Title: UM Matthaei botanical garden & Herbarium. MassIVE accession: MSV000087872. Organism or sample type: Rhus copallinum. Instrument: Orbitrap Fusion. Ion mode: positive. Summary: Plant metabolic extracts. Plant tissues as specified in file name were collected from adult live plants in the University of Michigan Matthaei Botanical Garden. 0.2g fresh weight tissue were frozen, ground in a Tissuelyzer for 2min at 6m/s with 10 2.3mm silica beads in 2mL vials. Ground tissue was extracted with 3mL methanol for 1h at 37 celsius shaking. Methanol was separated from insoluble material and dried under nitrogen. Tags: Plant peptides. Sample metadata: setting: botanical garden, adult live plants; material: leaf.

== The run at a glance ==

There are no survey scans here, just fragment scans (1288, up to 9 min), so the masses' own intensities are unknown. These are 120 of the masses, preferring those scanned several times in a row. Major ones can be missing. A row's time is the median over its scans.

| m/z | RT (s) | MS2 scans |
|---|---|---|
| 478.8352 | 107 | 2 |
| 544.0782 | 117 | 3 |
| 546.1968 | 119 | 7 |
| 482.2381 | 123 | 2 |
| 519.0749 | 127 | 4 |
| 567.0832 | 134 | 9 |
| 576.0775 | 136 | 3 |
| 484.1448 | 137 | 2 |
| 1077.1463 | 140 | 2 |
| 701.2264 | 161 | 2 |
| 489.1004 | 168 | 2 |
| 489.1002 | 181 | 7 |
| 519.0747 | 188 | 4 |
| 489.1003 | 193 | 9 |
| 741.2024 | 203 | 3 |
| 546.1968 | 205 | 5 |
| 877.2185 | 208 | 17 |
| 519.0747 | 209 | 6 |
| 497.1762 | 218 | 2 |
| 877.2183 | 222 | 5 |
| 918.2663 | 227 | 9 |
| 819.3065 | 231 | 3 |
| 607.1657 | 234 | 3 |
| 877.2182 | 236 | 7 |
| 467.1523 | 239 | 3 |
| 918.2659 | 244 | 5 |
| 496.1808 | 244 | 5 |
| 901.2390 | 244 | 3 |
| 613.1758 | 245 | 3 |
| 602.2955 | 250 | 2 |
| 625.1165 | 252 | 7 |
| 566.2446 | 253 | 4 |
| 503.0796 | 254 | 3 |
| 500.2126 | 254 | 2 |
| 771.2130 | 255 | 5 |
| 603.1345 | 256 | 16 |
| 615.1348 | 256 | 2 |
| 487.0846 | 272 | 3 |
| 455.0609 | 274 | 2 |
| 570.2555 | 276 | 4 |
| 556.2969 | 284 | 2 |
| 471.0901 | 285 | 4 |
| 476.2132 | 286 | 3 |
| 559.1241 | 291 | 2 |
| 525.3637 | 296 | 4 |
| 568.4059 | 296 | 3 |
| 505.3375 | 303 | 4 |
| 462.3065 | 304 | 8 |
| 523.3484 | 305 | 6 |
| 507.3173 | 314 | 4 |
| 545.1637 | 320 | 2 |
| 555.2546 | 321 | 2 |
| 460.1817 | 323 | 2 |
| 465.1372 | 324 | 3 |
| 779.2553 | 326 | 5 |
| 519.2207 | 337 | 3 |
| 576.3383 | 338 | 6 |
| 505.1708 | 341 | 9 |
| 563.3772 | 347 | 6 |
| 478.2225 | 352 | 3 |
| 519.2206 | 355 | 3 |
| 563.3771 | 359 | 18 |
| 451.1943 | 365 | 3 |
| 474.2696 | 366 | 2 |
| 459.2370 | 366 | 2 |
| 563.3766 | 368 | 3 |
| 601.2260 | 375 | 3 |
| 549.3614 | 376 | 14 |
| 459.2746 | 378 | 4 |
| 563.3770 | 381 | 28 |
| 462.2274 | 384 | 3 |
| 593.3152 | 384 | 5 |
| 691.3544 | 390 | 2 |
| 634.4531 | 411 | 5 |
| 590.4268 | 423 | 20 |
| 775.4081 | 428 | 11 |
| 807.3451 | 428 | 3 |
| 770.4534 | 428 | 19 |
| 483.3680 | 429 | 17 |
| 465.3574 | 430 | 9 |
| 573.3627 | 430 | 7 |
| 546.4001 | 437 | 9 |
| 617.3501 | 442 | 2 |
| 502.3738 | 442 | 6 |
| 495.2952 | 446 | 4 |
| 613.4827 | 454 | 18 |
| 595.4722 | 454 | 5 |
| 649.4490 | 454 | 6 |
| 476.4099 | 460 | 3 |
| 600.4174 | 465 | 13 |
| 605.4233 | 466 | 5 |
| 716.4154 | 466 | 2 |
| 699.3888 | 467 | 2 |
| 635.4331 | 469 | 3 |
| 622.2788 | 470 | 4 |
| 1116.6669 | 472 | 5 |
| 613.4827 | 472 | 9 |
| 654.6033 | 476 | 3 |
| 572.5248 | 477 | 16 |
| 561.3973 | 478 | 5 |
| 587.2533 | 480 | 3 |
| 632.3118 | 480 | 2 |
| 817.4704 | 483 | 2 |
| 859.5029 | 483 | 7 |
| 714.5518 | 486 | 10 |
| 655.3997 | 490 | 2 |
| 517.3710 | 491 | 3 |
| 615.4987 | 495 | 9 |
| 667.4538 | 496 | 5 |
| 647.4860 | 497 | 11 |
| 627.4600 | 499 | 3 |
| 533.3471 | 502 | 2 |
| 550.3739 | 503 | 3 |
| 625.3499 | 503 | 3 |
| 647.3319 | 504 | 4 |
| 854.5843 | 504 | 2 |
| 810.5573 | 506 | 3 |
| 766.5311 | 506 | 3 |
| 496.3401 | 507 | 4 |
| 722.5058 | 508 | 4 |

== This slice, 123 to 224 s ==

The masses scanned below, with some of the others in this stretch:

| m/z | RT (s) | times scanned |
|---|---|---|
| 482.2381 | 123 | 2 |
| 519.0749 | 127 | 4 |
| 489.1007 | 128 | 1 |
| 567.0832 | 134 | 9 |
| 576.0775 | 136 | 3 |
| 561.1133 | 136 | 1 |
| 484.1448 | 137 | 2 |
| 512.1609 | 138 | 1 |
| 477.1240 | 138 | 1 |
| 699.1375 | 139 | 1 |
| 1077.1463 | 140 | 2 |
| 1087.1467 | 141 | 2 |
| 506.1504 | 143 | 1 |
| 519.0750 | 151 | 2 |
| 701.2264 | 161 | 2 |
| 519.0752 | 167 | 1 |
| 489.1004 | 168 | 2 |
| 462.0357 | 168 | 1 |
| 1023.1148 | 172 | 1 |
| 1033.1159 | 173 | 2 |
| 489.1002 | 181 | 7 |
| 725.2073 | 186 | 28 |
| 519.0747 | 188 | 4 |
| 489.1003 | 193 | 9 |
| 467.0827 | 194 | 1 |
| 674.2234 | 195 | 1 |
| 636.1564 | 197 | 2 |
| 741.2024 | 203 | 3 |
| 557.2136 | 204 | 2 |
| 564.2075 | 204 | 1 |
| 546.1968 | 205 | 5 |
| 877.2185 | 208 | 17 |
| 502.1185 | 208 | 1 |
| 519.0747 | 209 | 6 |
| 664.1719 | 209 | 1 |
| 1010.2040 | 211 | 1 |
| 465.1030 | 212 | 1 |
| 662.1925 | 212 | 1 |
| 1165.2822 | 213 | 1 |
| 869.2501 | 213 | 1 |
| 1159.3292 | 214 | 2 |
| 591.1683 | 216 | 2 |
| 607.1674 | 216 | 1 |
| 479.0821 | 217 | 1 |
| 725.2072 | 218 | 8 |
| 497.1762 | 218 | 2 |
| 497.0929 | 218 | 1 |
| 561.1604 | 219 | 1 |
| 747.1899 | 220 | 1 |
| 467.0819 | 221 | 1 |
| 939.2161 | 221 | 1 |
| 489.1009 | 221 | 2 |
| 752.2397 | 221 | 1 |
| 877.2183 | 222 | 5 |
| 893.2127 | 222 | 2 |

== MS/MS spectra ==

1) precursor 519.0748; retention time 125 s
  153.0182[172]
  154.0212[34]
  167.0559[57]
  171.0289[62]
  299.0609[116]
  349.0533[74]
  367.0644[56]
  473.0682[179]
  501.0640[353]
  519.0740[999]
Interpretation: Likely formula C21H20O14 ([M+Na]+, ion C21H20NaO14+).
Structure candidates for C21H20O14 [M+Na]+, most likely first:
8% O=C(Oc1cc(C(=O)OC2CC(O)(C(=O)O)CC(O)C2O)cc(O)c1O)c1cc(O)c(O)c(O)c1
8% O=C(Oc1c(O)cc(C(=O)OC2CC(O)(C(=O)O)CC(O)C2O)cc1O)c1cc(O)c(O)c(O)c1
5% 3,4-di-O-galloylquinic acid, O=C(OC1CC(O)(C(=O)O)CC(O)C1OC(=O)c1cc(O)c(O)c(O)c1)c1cc(O)c(O)c(O)c1
3% O=C(OC1CC(O)(C(=O)O)CC(OC(=O)c2cc(O)c(O)c(O)c2)C1O)c1cc(O)c(O)c(O)c1
76% none of these
Fragment ions:
519.0740 = precursor
501.0640 = C21H18NaO13+
473.0682 = C20H18NaO12+
349.0533 = C14H14NaO9+
299.0609 = C9H15O11+
171.0289 = C7H7O5+
167.0559 = C5H11O6+
153.0182 = C7H5O4+

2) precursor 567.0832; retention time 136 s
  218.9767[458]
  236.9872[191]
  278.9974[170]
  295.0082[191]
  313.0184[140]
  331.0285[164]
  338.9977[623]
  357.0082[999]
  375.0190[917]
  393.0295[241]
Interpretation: Formula C20H22O19 ([M+H]+), rings plus double bonds: 10. No structure assigned.
Fragment ions:
393.0295 = C13H13O14+
375.0190 = C13H11O13+
357.0082 = C13H9O12+
338.9977 = C13H7O11+
331.0285 = C12H11O11+
313.0184 = C12H9O10+
295.0082 = C12H7O9+
278.9974 = C8H7O11+
236.9872 = C6H5O10+

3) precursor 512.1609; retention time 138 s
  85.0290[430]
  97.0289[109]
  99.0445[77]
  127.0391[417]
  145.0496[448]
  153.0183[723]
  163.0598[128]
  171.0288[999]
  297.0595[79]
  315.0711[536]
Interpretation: [M+NH4]+ of C19H26O15; a weak lead is 6-O-Galloylsucrose, O=C(OCC1OC(OC2(CO)OC(CO)C(O)C2O)C(O)C(O)C1O)c1cc(O)c(O)c(O)c1 or something close to it.
Structure candidates for C19H26O15 [M+NH4]+, most likely first:
15% 6-O-Galloylsucrose, O=C(OCC1OC(OC2(CO)OC(CO)C(O)C2O)C(O)C(O)C1O)c1cc(O)c(O)c(O)c1
4% 6a(2)-O-Galloylsucrose, O=C(OCC1OC(CO)(OC2OC(CO)C(O)C(O)C2O)C(O)C1O)c1cc(O)c(O)c(O)c1
81% none of these
Fragment ions:
315.0711 = C13H15O9+
171.0288 = C7H7O5+
163.0598 = C6H11O5+
153.0183 = C7H5O4+
145.0496 = C6H9O4+
127.0391 = C6H7O3+
99.0445 = C5H7O2+
97.0289 = C5H5O2+
85.0290 = C4H5O2+

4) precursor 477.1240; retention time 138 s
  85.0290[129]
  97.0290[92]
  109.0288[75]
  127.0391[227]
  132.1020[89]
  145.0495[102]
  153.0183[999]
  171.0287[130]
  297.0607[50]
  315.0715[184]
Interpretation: Appears at about the same time as scan 3, and together they fit one molecule, C19H26O15, as [M+NH4]+ there and [M+H-H2O]+ here. So this ion is probably C19H25O14+.
Fragment ions:
315.0715 = C13H15O9+
297.0607 = C13H13O8+
171.0287 = C7H7O5+
153.0183 = C7H5O4+
145.0495 = C6H9O4+
127.0391 = C6H7O3+
109.0288 = C6H5O2+
97.0290 = C5H5O2+
85.0290 = C4H5O2+

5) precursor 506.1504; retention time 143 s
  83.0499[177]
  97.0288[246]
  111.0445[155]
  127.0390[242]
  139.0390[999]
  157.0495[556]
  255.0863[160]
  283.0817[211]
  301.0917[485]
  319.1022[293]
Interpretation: Ion formula C20H28NO14+; adduct and structure open.
Fragment ions:
319.1022 = C13H19O9+
301.0917 = C13H17O8+
283.0817 = C13H15O7+
255.0863 = C12H15O6+
157.0495 = C7H9O4+
139.0390 = C7H7O3+
127.0390 = C6H7O3+
111.0445 = C6H7O2+
97.0288 = C5H5O2+
83.0499 = C5H7O+

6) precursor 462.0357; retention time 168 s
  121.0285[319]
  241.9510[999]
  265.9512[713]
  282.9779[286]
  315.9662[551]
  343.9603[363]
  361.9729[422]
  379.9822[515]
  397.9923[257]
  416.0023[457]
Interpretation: Likely inorganic or metal-containing ion.

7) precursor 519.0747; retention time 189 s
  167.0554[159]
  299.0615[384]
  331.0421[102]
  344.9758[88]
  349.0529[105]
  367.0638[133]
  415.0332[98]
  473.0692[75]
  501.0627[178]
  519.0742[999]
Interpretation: Likely 3,4-di-O-galloylquinic acid, O=C(OC1CC(O)(C(=O)O)CC(O)C1OC(=O)c1cc(O)c(O)c(O)c1)c1cc(O)c(O)c(O)c1 or a close isomer (C21H20O14, [M+Na]+).
Structure candidates for C21H20O14 [M+Na]+, most likely first:
23% 3,4-di-O-galloylquinic acid, O=C(OC1CC(O)(C(=O)O)CC(O)C1OC(=O)c1cc(O)c(O)c(O)c1)c1cc(O)c(O)c(O)c1
14% O=C(OC1CC(O)(C(=O)O)CC(OC(=O)c2cc(O)c(O)c(O)c2)C1O)c1cc(O)c(O)c(O)c1
6% O=C(O)C1(O)CC(O)C(O)C(O)C1(C(=O)c1cc(O)c(O)c(O)c1)C(=O)c1cc(O)c(O)c(O)c1
3% O=C(O)C1(O)CC(O)C(O)(C(=O)c2cc(O)c(O)c(O)c2)C(O)(C(=O)c2cc(O)c(O)c(O)c2)C1
54% none of these
Fragment ions:
519.0742 = precursor
501.0627 = C21H18NaO13+
473.0692 = C20H18NaO12+
367.0638 = C14H16NaO10+
349.0529 = C14H14NaO9+
331.0421 = C14H12NaO8+
299.0615 = C9H15O11+
167.0554 = C5H11O6+

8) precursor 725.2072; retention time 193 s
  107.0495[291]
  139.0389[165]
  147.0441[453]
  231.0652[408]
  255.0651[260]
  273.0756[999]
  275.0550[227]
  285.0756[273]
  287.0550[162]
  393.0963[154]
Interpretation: Likely formula C36H36O16 ([M+H]+, ion C36H37O16+). Likely class: Flavonoids.
Structure candidates for C36H36O16 [M+H]+, most likely first:
9% OCC1OC(OC2Cc3c(O)cc(O)c(C4c5c(O)cc(O)cc5OC(c5ccc(O)cc5)C4O)c3OC2c2ccc(O)c(O)c2)C(O)C(O)C1O
4% OCC1OC(OC2C(c3ccc(O)cc3)Oc3cc(O)cc(O)c3C2c2c(O)cc(O)c3c2OC(c2ccc(O)c(O)c2)C(O)C3)C(O)C(O)C1O
87% none of these
Fragment ions:
393.0963 = C22H17O7+
287.0550 = C15H11O6+
285.0756 = C16H13O5+
275.0550 = C14H11O6+
273.0756 = C15H13O5+
255.0651 = C15H11O4+
231.0652 = C13H11O4+
147.0441 = C9H7O2+
139.0389 = C7H7O3+
107.0495 = C7H7O+

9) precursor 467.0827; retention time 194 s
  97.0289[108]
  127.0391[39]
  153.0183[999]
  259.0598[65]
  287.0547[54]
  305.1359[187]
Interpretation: Likely formula C20H20O14 ([M+H-H2O]+, ion C20H19O13+).
Fragment ions:
287.0547 = C15H11O6+
259.0598 = C14H11O5+
153.0183 = C7H5O4+
97.0289 = C5H5O2+

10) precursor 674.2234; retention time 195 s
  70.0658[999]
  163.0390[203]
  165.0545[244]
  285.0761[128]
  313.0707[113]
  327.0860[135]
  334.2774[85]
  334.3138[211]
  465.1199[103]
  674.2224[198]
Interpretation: Ranked ion formulas (unconfirmed): C36H36NO12+, score 0.51. If C36H36NO12+: assigned ions: 465.1199 C25H21O9+, 327.0860 C18H15O6+, 313.0707 C17H13O6+, 285.0761 C16H13O5+, 165.0545 C9H9O3+, 163.0390 C9H7O3+, 70.0658 C4H8N+. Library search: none.

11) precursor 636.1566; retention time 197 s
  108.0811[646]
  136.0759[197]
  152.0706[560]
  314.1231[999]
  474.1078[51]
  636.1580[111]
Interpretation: Level 4: C28H30NO16+.
Fragment ions:
636.1580 = precursor
314.1231 = C14H20NO7+
152.0706 = C8H10NO2+

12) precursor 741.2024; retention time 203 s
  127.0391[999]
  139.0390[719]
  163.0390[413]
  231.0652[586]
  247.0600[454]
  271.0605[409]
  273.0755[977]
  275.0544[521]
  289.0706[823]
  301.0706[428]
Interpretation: Likely formula C36H36O17 ([M+H]+, ion C36H37O17+). Likely class: Flavonoids.
Fragment ions:
301.0706 = C16H13O6+
289.0706 = C15H13O6+
275.0544 = C14H11O6+
273.0755 = C15H13O5+
271.0605 = C15H11O5+
247.0600 = C13H11O5+
231.0652 = C13H11O4+
163.0390 = C9H7O3+
139.0390 = C7H7O3+
127.0391 = C6H7O3+

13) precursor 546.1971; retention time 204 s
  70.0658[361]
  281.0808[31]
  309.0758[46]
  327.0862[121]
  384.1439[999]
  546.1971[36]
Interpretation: Likely formula C27H31NO11 ([M+H]+, ion C27H32NO11+).
Fragment ions:
546.1971 = precursor
384.1439 = C21H22NO6+
327.0862 = C18H15O6+
309.0758 = C18H13O5+
70.0658 = C4H8N+

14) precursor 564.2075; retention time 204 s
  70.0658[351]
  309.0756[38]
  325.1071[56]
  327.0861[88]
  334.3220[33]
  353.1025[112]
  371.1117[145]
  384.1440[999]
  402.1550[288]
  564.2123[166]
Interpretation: Best ion formula, uncertain: C27H34NO12+.
Fragment ions:
564.2123 = precursor
402.1550 = C21H24NO7+
384.1440 = C21H22NO6+
371.1117 = C20H19O7+
353.1025 = C20H17O6+
327.0861 = C18H15O6+
325.1071 = C19H17O5+
70.0658 = C4H8N+

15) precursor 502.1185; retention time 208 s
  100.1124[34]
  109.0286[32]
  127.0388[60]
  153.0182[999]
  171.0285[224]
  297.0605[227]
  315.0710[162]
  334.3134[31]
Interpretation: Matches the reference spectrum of [3,4,5-trihydroxy-6-(3,4,5-trihydroxybenzoyl)oxyoxan-2-yl]methyl 3,4,5-trihydroxybenzoate. Formula C20H20O14, ion [M+NH4]+, structure c1c(C(=O)OC2OC(COC(=O)c3cc(O)c(O)c(O)c3)C(O)C(O)C2O)cc(O)c(O)c1O. Stereochemistry is not determined.
Fragment ions:
315.0710 = C13H15O9+
297.0605 = C13H13O8+
171.0285 = C7H7O5+
153.0182 = C7H5O4+
127.0388 = C6H7O3+
109.0286 = C6H5O2+

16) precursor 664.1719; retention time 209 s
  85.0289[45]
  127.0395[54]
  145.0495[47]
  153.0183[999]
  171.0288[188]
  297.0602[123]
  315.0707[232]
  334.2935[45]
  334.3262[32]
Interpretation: Likely formula C26H30O19 ([M+NH4]+, ion C26H34NO19+).
Structure candidates for C26H30O19 [M+NH4]+, most likely first:
21% O=C(OCC1OC(OC2(CO)OC(COC(=O)c3cc(O)c(O)c(O)c3)C(O)C2O)C(O)C(O)C1O)c1cc(O)c(O)c(O)c1
79% none of these
Fragment ions:
315.0707 = C13H15O9+
297.0602 = C13H13O8+
171.0288 = C7H7O5+
153.0183 = C7H5O4+
145.0495 = C6H9O4+
127.0395 = C6H7O3+
85.0289 = C4H5O2+

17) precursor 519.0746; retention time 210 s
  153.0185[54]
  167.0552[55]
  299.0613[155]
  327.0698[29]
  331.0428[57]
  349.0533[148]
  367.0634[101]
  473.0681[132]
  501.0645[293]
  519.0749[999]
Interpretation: Likely formula C21H20O14 ([M+Na]+, ion C21H20NaO14+).
Structure candidates for C21H20O14 [M+Na]+, most likely first:
9% O=C(Oc1cc(C(=O)OC2CC(O)(C(=O)O)CC(O)C2O)cc(O)c1O)c1cc(O)c(O)c(O)c1
9% O=C(Oc1c(O)cc(C(=O)OC2CC(O)(C(=O)O)CC(O)C2O)cc1O)c1cc(O)c(O)c(O)c1
5% 3,4-di-O-galloylquinic acid, O=C(OC1CC(O)(C(=O)O)CC(O)C1OC(=O)c1cc(O)c(O)c(O)c1)c1cc(O)c(O)c(O)c1
3% O=C(OC1CC(O)(C(=O)O)CC(OC(=O)c2cc(O)c(O)c(O)c2)C1O)c1cc(O)c(O)c(O)c1
74% none of these
Fragment ions:
519.0749 = precursor
501.0645 = C21H18NaO13+
473.0681 = C20H18NaO12+
367.0634 = C14H16NaO10+
349.0533 = C14H14NaO9+
331.0428 = C14H12NaO8+
299.0613 = C9H15O11+
167.0552 = C5H11O6+
153.0185 = C7H5O4+

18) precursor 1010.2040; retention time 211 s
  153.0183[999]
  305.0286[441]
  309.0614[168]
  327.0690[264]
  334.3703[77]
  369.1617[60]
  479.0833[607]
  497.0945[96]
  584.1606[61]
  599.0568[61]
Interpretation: Best ion formula, uncertain: C42H44NO28+.
Fragment ions:
599.0568 = C16H23O24+
584.1606 = C25H30NO15+
479.0833 = C21H19O13+
309.0614 = C14H13O8+
305.0286 = C14H9O8+
153.0183 = C7H5O4+

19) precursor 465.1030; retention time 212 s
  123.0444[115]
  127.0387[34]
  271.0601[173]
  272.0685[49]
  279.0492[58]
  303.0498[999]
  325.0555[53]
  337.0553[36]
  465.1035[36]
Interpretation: Ion formula C21H21O12+; adduct and structure open. Likely class: Flavonoids.
Fragment ions:
465.1035 = precursor
325.0555 = C14H13O9+
303.0498 = C15H11O7+
279.0492 = C13H11O7+
271.0601 = C15H11O5+
123.0444 = C7H7O2+

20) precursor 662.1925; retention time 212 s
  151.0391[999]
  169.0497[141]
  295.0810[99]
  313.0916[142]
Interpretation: Likely formula C27H32O18 ([M+NH4]+, ion C27H36NO18+). Likely class: Tannins.
Structure candidates for C27H32O18 [M+NH4]+, most likely first:
10% COc1cc(C(=O)OCC2OC(OC3(CO)OC(CO)C(O)C3OC(=O)c3cc(O)c(O)c(O)c3)C(O)C(O)C2O)ccc1O (in silico)
90% none of these
Fragment ions:
313.0916 = C14H17O8+
295.0810 = C14H15O7+
169.0497 = C8H9O4+
151.0391 = C8H7O3+

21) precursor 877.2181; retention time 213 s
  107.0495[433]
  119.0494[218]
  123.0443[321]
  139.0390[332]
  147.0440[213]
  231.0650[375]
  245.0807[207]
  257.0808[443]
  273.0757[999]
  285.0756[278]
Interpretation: Best ion formula, uncertain: C43H41O20+.
Fragment ions:
285.0756 = C16H13O5+
273.0757 = C15H13O5+
257.0808 = C15H13O4+
245.0807 = C14H13O4+
231.0650 = C13H11O4+
147.0440 = C9H7O2+
139.0390 = C7H7O3+
123.0443 = C7H7O2+
119.0494 = C8H7O+
107.0495 = C7H7O+

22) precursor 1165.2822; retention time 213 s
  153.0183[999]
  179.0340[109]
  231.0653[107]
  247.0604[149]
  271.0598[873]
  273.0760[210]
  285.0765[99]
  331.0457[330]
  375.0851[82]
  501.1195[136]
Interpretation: Best ion formula, uncertain: C58H53O26+.
Fragment ions:
501.1195 = C28H21O9+
375.0851 = C22H15O6+
331.0457 = C16H11O8+
285.0765 = C16H13O5+
273.0760 = C15H13O5+
271.0598 = C15H11O5+
247.0604 = C13H11O5+
231.0653 = C13H11O4+
179.0340 = C9H7O4+
153.0183 = C7H5O4+

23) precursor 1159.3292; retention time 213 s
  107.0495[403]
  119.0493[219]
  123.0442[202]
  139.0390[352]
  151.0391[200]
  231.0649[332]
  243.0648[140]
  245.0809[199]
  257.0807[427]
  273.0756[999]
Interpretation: Best ion formula, uncertain: C57H59O26+.
Fragment ions:
273.0756 = C15H13O5+
257.0807 = C15H13O4+
245.0809 = C14H13O4+
243.0648 = C14H11O4+
231.0649 = C13H11O4+
151.0391 = C8H7O3+
139.0390 = C7H7O3+
123.0442 = C7H7O2+
119.0493 = C8H7O+
107.0495 = C7H7O+

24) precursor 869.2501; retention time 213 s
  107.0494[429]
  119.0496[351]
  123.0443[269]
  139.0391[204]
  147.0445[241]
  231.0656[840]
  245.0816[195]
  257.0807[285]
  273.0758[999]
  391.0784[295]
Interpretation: Likely formula C42H44O20 ([M+H]+, ion C42H45O20+).
Fragment ions:
273.0758 = C15H13O5+
257.0807 = C15H13O4+
245.0816 = C14H13O4+
231.0656 = C13H11O4+
147.0445 = C9H7O2+
139.0391 = C7H7O3+
123.0443 = C7H7O2+
119.0496 = C8H7O+
107.0494 = C7H7O+

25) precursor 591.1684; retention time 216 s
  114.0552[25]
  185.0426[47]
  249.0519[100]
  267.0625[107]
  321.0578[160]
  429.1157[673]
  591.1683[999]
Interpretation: [M+Na]+ of C26H32O14; a weak lead is O=C(OCc1ccccc1)c1c(OC2OC(CO)C(O)C(O)C2O)cccc1OC1OC(CO)C(O)C(O)C1O or something close to it.
Structure candidates for C26H32O14 [M+Na]+, most likely first:
12% O=C(OCc1ccccc1)c1c(OC2OC(CO)C(O)C(O)C2O)cccc1OC1OC(CO)C(O)C(O)C1O
11% O=C(OCc1ccccc1)c1cccc(OC2OC(CO)C(O)C(O)C2O)c1OC1OC(CO)C(O)C(O)C1O
77% none of these
Fragment ions:
591.1683 = precursor
429.1157 = C20H22NaO9+
321.0578 = C13H14NaO8+
267.0625 = C14H12NaO4+
249.0519 = C14H10NaO3+
185.0426 = C6H10NaO5+

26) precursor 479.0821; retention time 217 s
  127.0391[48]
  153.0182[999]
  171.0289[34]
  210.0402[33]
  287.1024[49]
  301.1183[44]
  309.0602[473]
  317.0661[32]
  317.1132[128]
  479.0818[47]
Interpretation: Ion formula C21H19O13+; adduct and structure open.
Structure candidates for C21H18O13 [M+H]+, most likely first:
10% O=C(OC1CC2(O)CC(OC2=O)C1OC(=O)c1cc(O)c(O)c(O)c1)c1cc(O)c(O)c(O)c1
10% 3,5-Di-O-galloylshikimic acid, O=C(O)C1=CC(OC(=O)c2cc(O)c(O)c(O)c2)C(O)C(OC(=O)c2cc(O)c(O)c(O)c2)C1
9% O=C(O)C1=CC(O)C(OC(=O)c2cc(O)c(O)c(O)c2)C(OC(=O)c2cc(O)c(O)c(O)c2)C1
71% none of these
Fragment ions:
479.0818 = precursor
309.0602 = C14H13O8+
153.0182 = C7H5O4+
127.0391 = C6H7O3+

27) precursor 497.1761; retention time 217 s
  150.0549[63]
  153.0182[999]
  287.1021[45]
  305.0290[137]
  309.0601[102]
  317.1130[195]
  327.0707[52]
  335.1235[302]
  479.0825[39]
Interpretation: Best ion formula, uncertain: C22H29N2O11+. A better scan would help confirm this.
Fragment ions:
335.1235 = C16H19N2O6+
327.0707 = C14H15O9+
317.1130 = C16H17N2O5+
309.0601 = C14H13O8+
305.0290 = C14H9O8+
287.1021 = C15H15N2O4+
153.0182 = C7H5O4+
150.0549 = C8H8NO2+

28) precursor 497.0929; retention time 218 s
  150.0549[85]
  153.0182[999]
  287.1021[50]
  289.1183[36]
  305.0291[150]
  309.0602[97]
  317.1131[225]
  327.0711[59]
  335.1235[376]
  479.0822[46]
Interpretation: Likely 3,4-di-O-galloylquinic acid, O=C(OC1CC(O)(C(=O)O)CC(O)C1OC(=O)c1cc(O)c(O)c(O)c1)c1cc(O)c(O)c(O)c1 or a close isomer (C21H20O14, [M+H]+).
Structure candidates for C21H20O14 [M+H]+, most likely first:
15% 3,4-di-O-galloylquinic acid, O=C(OC1CC(O)(C(=O)O)CC(O)C1OC(=O)c1cc(O)c(O)c(O)c1)c1cc(O)c(O)c(O)c1
5% O=C(OC1CC(O)(C(=O)O)CC(OC(=O)c2cc(O)c(O)c(O)c2)C1O)c1cc(O)c(O)c(O)c1
80% none of these
Fragment ions:
479.0822 = C21H19O13+
327.0711 = C14H15O9+
309.0602 = C14H13O8+
305.0291 = C14H9O8+
153.0182 = C7H5O4+

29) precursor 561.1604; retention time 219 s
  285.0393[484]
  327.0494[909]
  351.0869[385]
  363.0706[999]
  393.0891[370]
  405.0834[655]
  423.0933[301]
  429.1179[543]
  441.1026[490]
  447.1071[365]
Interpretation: Likely formula C27H28O13 ([M+H]+, ion C27H29O13+).
Fragment ions:
447.1071 = C25H19O8+
441.1026 = C19H21O12+
429.1179 = C22H21O9+
423.0933 = C19H19O11+
405.0834 = C19H17O10+
363.0706 = C17H15O9+
351.0869 = C20H15O6+
327.0494 = C17H11O7+
285.0393 = C15H9O6+

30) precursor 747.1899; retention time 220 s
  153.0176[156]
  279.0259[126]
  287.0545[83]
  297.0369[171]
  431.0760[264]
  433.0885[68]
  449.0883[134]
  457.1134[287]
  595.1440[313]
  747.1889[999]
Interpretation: Likely formula C36H36O16 ([M+Na]+, ion C36H36NaO16+). Likely class: Flavonoids.
Structure candidates for C36H36O16 [M+Na]+, most likely first:
10% CC1OC(OC2C(c3ccc(O)c(O)c3)Oc3cc(O)cc(O)c3C2c2c(O)cc(O)c3c2OC(c2ccc(O)c(O)c2)C(O)C3)C(O)C(O)C1O
90% none of these
Fragment ions:
747.1889 = precursor
433.0885 = C22H18NaO8+
297.0369 = C14H10NaO6+
287.0545 = C15H11O6+
279.0259 = C14H8NaO5+
153.0176 = C7H5O4+

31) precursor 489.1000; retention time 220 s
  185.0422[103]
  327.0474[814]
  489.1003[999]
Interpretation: [M+Na]+ of C21H22O12; a weak lead is Taxifolin 7-glucoside, O=C1c2c(O)cc(OC3OC(CO)C(O)C(O)C3O)cc2OC(c2ccc(O)c(O)c2)C1O or something close to it. Likely class: Flavonoids.
Fragment ions:
489.1003 = precursor
327.0474 = C15H12NaO7+
185.0422 = C6H10NaO5+

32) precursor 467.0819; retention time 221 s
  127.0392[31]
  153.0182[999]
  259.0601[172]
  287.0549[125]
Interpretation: Likely formula C20H18O13 ([M+H]+, ion C20H19O13+).
Fragment ions:
287.0549 = C15H11O6+
259.0601 = C14H11O5+
153.0182 = C7H5O4+

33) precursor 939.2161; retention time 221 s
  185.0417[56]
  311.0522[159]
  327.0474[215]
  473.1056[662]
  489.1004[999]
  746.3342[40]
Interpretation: Best ion formula, uncertain: C42H44NaO23+. This ion alone may not settle the call.
Fragment ions:
489.1004 = C21H22NaO12+
473.1056 = C21H22NaO11+
327.0474 = C15H12NaO7+
311.0522 = C15H12NaO6+
185.0417 = C6H10NaO5+

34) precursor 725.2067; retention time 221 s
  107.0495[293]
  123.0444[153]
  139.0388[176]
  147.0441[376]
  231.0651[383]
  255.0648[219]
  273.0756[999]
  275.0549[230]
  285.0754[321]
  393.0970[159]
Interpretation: Likely formula C36H36O16 ([M+H]+, ion C36H37O16+). Likely class: Flavonoids.
Structure candidates for C36H36O16 [M+H]+, most likely first:
9% OCC1OC(OC2Cc3c(O)cc(O)c(C4c5c(O)cc(O)cc5OC(c5ccc(O)cc5)C4O)c3OC2c2ccc(O)c(O)c2)C(O)C(O)C1O
4% OCC1OC(OC2C(c3ccc(O)cc3)Oc3cc(O)cc(O)c3C2c2c(O)cc(O)c3c2OC(c2ccc(O)c(O)c2)C(O)C3)C(O)C(O)C1O
87% none of these
Fragment ions:
393.0970 = C22H17O7+
285.0754 = C16H13O5+
275.0549 = C14H11O6+
273.0756 = C15H13O5+
255.0648 = C15H11O4+
231.0651 = C13H11O4+
147.0441 = C9H7O2+
139.0388 = C7H7O3+
123.0444 = C7H7O2+
107.0495 = C7H7O+

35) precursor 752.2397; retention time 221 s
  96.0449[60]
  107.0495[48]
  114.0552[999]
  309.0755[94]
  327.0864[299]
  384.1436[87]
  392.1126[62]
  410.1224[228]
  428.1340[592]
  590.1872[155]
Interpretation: Best ion formula, uncertain: C34H42NO18+.
Fragment ions:
590.1872 = C28H32NO13+
428.1340 = C22H22NO8+
410.1224 = C22H20NO7+
392.1126 = C22H18NO6+
384.1436 = C21H22NO6+
327.0864 = C18H15O6+
309.0755 = C18H13O5+
114.0552 = C5H8NO2+
107.0495 = C7H7O+
96.0449 = C5H6NO+

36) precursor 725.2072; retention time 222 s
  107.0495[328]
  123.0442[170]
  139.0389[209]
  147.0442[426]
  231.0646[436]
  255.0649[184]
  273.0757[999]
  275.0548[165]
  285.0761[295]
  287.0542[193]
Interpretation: Likely formula C36H36O16 ([M+H]+, ion C36H37O16+). Likely class: Flavonoids.
Structure candidates for C36H36O16 [M+H]+, most likely first:
9% OCC1OC(OC2Cc3c(O)cc(O)c(C4c5c(O)cc(O)cc5OC(c5ccc(O)cc5)C4O)c3OC2c2ccc(O)c(O)c2)C(O)C(O)C1O
4% OCC1OC(OC2C(c3ccc(O)cc3)Oc3cc(O)cc(O)c3C2c2c(O)cc(O)c3c2OC(c2ccc(O)c(O)c2)C(O)C3)C(O)C(O)C1O
87% none of these
Fragment ions:
287.0542 = C15H11O6+
285.0761 = C16H13O5+
275.0548 = C14H11O6+
273.0757 = C15H13O5+
255.0649 = C15H11O4+
231.0646 = C13H11O4+
147.0442 = C9H7O2+
139.0389 = C7H7O3+
123.0442 = C7H7O2+
107.0495 = C7H7O+

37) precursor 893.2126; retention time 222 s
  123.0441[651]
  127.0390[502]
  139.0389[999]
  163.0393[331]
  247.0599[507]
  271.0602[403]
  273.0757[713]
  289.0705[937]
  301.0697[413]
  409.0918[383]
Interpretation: Best ion formula, uncertain: C43H41O21+.
Fragment ions:
409.0918 = C22H17O8+
301.0697 = C16H13O6+
289.0705 = C15H13O6+
273.0757 = C15H13O5+
271.0602 = C15H11O5+
247.0599 = C13H11O5+
163.0393 = C9H7O3+
139.0389 = C7H7O3+
127.0390 = C6H7O3+
123.0441 = C7H7O2+

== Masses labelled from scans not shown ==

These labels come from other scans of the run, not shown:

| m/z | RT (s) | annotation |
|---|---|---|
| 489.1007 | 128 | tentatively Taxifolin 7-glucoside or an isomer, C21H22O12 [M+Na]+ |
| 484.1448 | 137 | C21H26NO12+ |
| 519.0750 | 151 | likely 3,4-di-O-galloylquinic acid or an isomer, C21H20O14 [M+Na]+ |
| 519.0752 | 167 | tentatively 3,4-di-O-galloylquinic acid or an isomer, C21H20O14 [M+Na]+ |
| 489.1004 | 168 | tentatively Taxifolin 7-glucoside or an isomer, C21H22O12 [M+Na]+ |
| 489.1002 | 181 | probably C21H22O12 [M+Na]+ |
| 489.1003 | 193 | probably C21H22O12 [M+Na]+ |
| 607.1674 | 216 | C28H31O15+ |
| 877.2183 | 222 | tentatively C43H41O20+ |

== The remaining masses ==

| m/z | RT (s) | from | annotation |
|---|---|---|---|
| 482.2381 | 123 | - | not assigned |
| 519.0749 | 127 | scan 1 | probably C21H20O14 [M+Na]+ |
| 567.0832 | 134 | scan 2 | probably C20H22O19 [M+H]+ |
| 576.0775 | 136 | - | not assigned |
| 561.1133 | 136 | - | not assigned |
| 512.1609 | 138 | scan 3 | tentatively 6-O-Galloylsucrose or an isomer, C19H26O15 [M+NH4]+ |
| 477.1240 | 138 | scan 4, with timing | probably [M+H-H2O]+ of the molecule that gives 512.1609 (tentatively 6-O-Galloylsucrose or an isomer) |
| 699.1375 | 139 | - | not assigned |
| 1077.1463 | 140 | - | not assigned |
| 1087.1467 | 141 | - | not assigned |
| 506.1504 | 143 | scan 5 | C20H28NO14+ |
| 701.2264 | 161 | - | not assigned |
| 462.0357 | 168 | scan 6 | probably an inorganic or metal-containing ion |
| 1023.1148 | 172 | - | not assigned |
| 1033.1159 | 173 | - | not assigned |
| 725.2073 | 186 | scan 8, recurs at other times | probably C36H36O16 [M+H]+ (perhaps background, or a peak's tail) |
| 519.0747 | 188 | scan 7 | likely 3,4-di-O-galloylquinic acid or an isomer, C21H20O14 [M+Na]+ |
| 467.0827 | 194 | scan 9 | probably C20H20O14 [M+H-H2O]+ |
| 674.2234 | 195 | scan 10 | not assigned |
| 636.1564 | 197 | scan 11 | C28H30NO16+ |
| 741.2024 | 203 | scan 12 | probably C36H36O17 [M+H]+ |
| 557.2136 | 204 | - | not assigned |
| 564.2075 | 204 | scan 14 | tentatively C27H34NO12+ |
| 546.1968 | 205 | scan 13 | probably C27H31NO11 [M+H]+ |
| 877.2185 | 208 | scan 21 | tentatively C43H41O20+ |
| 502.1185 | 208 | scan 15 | putatively [3,4,5-trihydroxy-6-(3,4,5-trihydroxybenzoyl)oxyoxan-2-yl]methyl 3,4,5-trihydroxybenzoate or an isomer, C20H20O14 [M+NH4]+ |
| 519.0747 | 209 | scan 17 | probably C21H20O14 [M+Na]+ |
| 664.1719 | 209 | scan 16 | probably C26H30O19 [M+NH4]+ |
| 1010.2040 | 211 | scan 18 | tentatively C42H44NO28+ |
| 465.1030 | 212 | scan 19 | C21H21O12+ |
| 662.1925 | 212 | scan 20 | probably C27H32O18 [M+NH4]+ |
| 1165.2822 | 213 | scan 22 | tentatively C58H53O26+ |
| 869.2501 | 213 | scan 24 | probably C42H44O20 [M+H]+ |
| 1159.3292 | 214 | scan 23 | tentatively C57H59O26+ |
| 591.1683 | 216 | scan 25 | tentatively O=C(OCc1ccccc1)c1c(OC2OC(CO)C(O)C(O)C2O)cccc1OC1OC(CO)C(O)C(O)C1O or an isomer, C26H32O14 [M+Na]+ |
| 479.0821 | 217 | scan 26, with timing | probably [M+H-H2O]+ of the molecule that gives 497.0929 (likely 3,4-di-O-galloylquinic acid or an isomer) |
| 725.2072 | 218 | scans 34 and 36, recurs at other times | probably C36H36O16 [M+H]+ (perhaps background, or a peak's tail) |
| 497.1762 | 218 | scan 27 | tentatively C22H29N2O11+ |
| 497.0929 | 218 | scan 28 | likely 3,4-di-O-galloylquinic acid or an isomer, C21H20O14 [M+H]+ |
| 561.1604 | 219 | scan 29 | probably C27H28O13 [M+H]+ |
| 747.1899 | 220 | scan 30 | probably C36H36O16 [M+Na]+ |
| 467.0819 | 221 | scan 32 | probably C20H18O13 [M+H]+ |
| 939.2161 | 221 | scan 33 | tentatively C42H44NaO23+ |
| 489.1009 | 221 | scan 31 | tentatively Taxifolin 7-glucoside or an isomer, C21H22O12 [M+Na]+ |
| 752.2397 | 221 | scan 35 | tentatively C34H42NO18+ |
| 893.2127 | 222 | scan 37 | tentatively C43H41O21+ |

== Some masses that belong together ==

- At 138 s, 2 masses probably come from one molecule, tentatively 6-O-Galloylsucrose or an isomer (C19H26O15): 512.1609 [M+NH4]+ and 477.1240 [M+H-H2O]+.
- At 218 s, 2 masses probably come from one molecule, likely 3,4-di-O-galloylquinic acid or an isomer (C21H20O14): 497.0929 [M+H]+ and 479.0821 [M+H-H2O]+.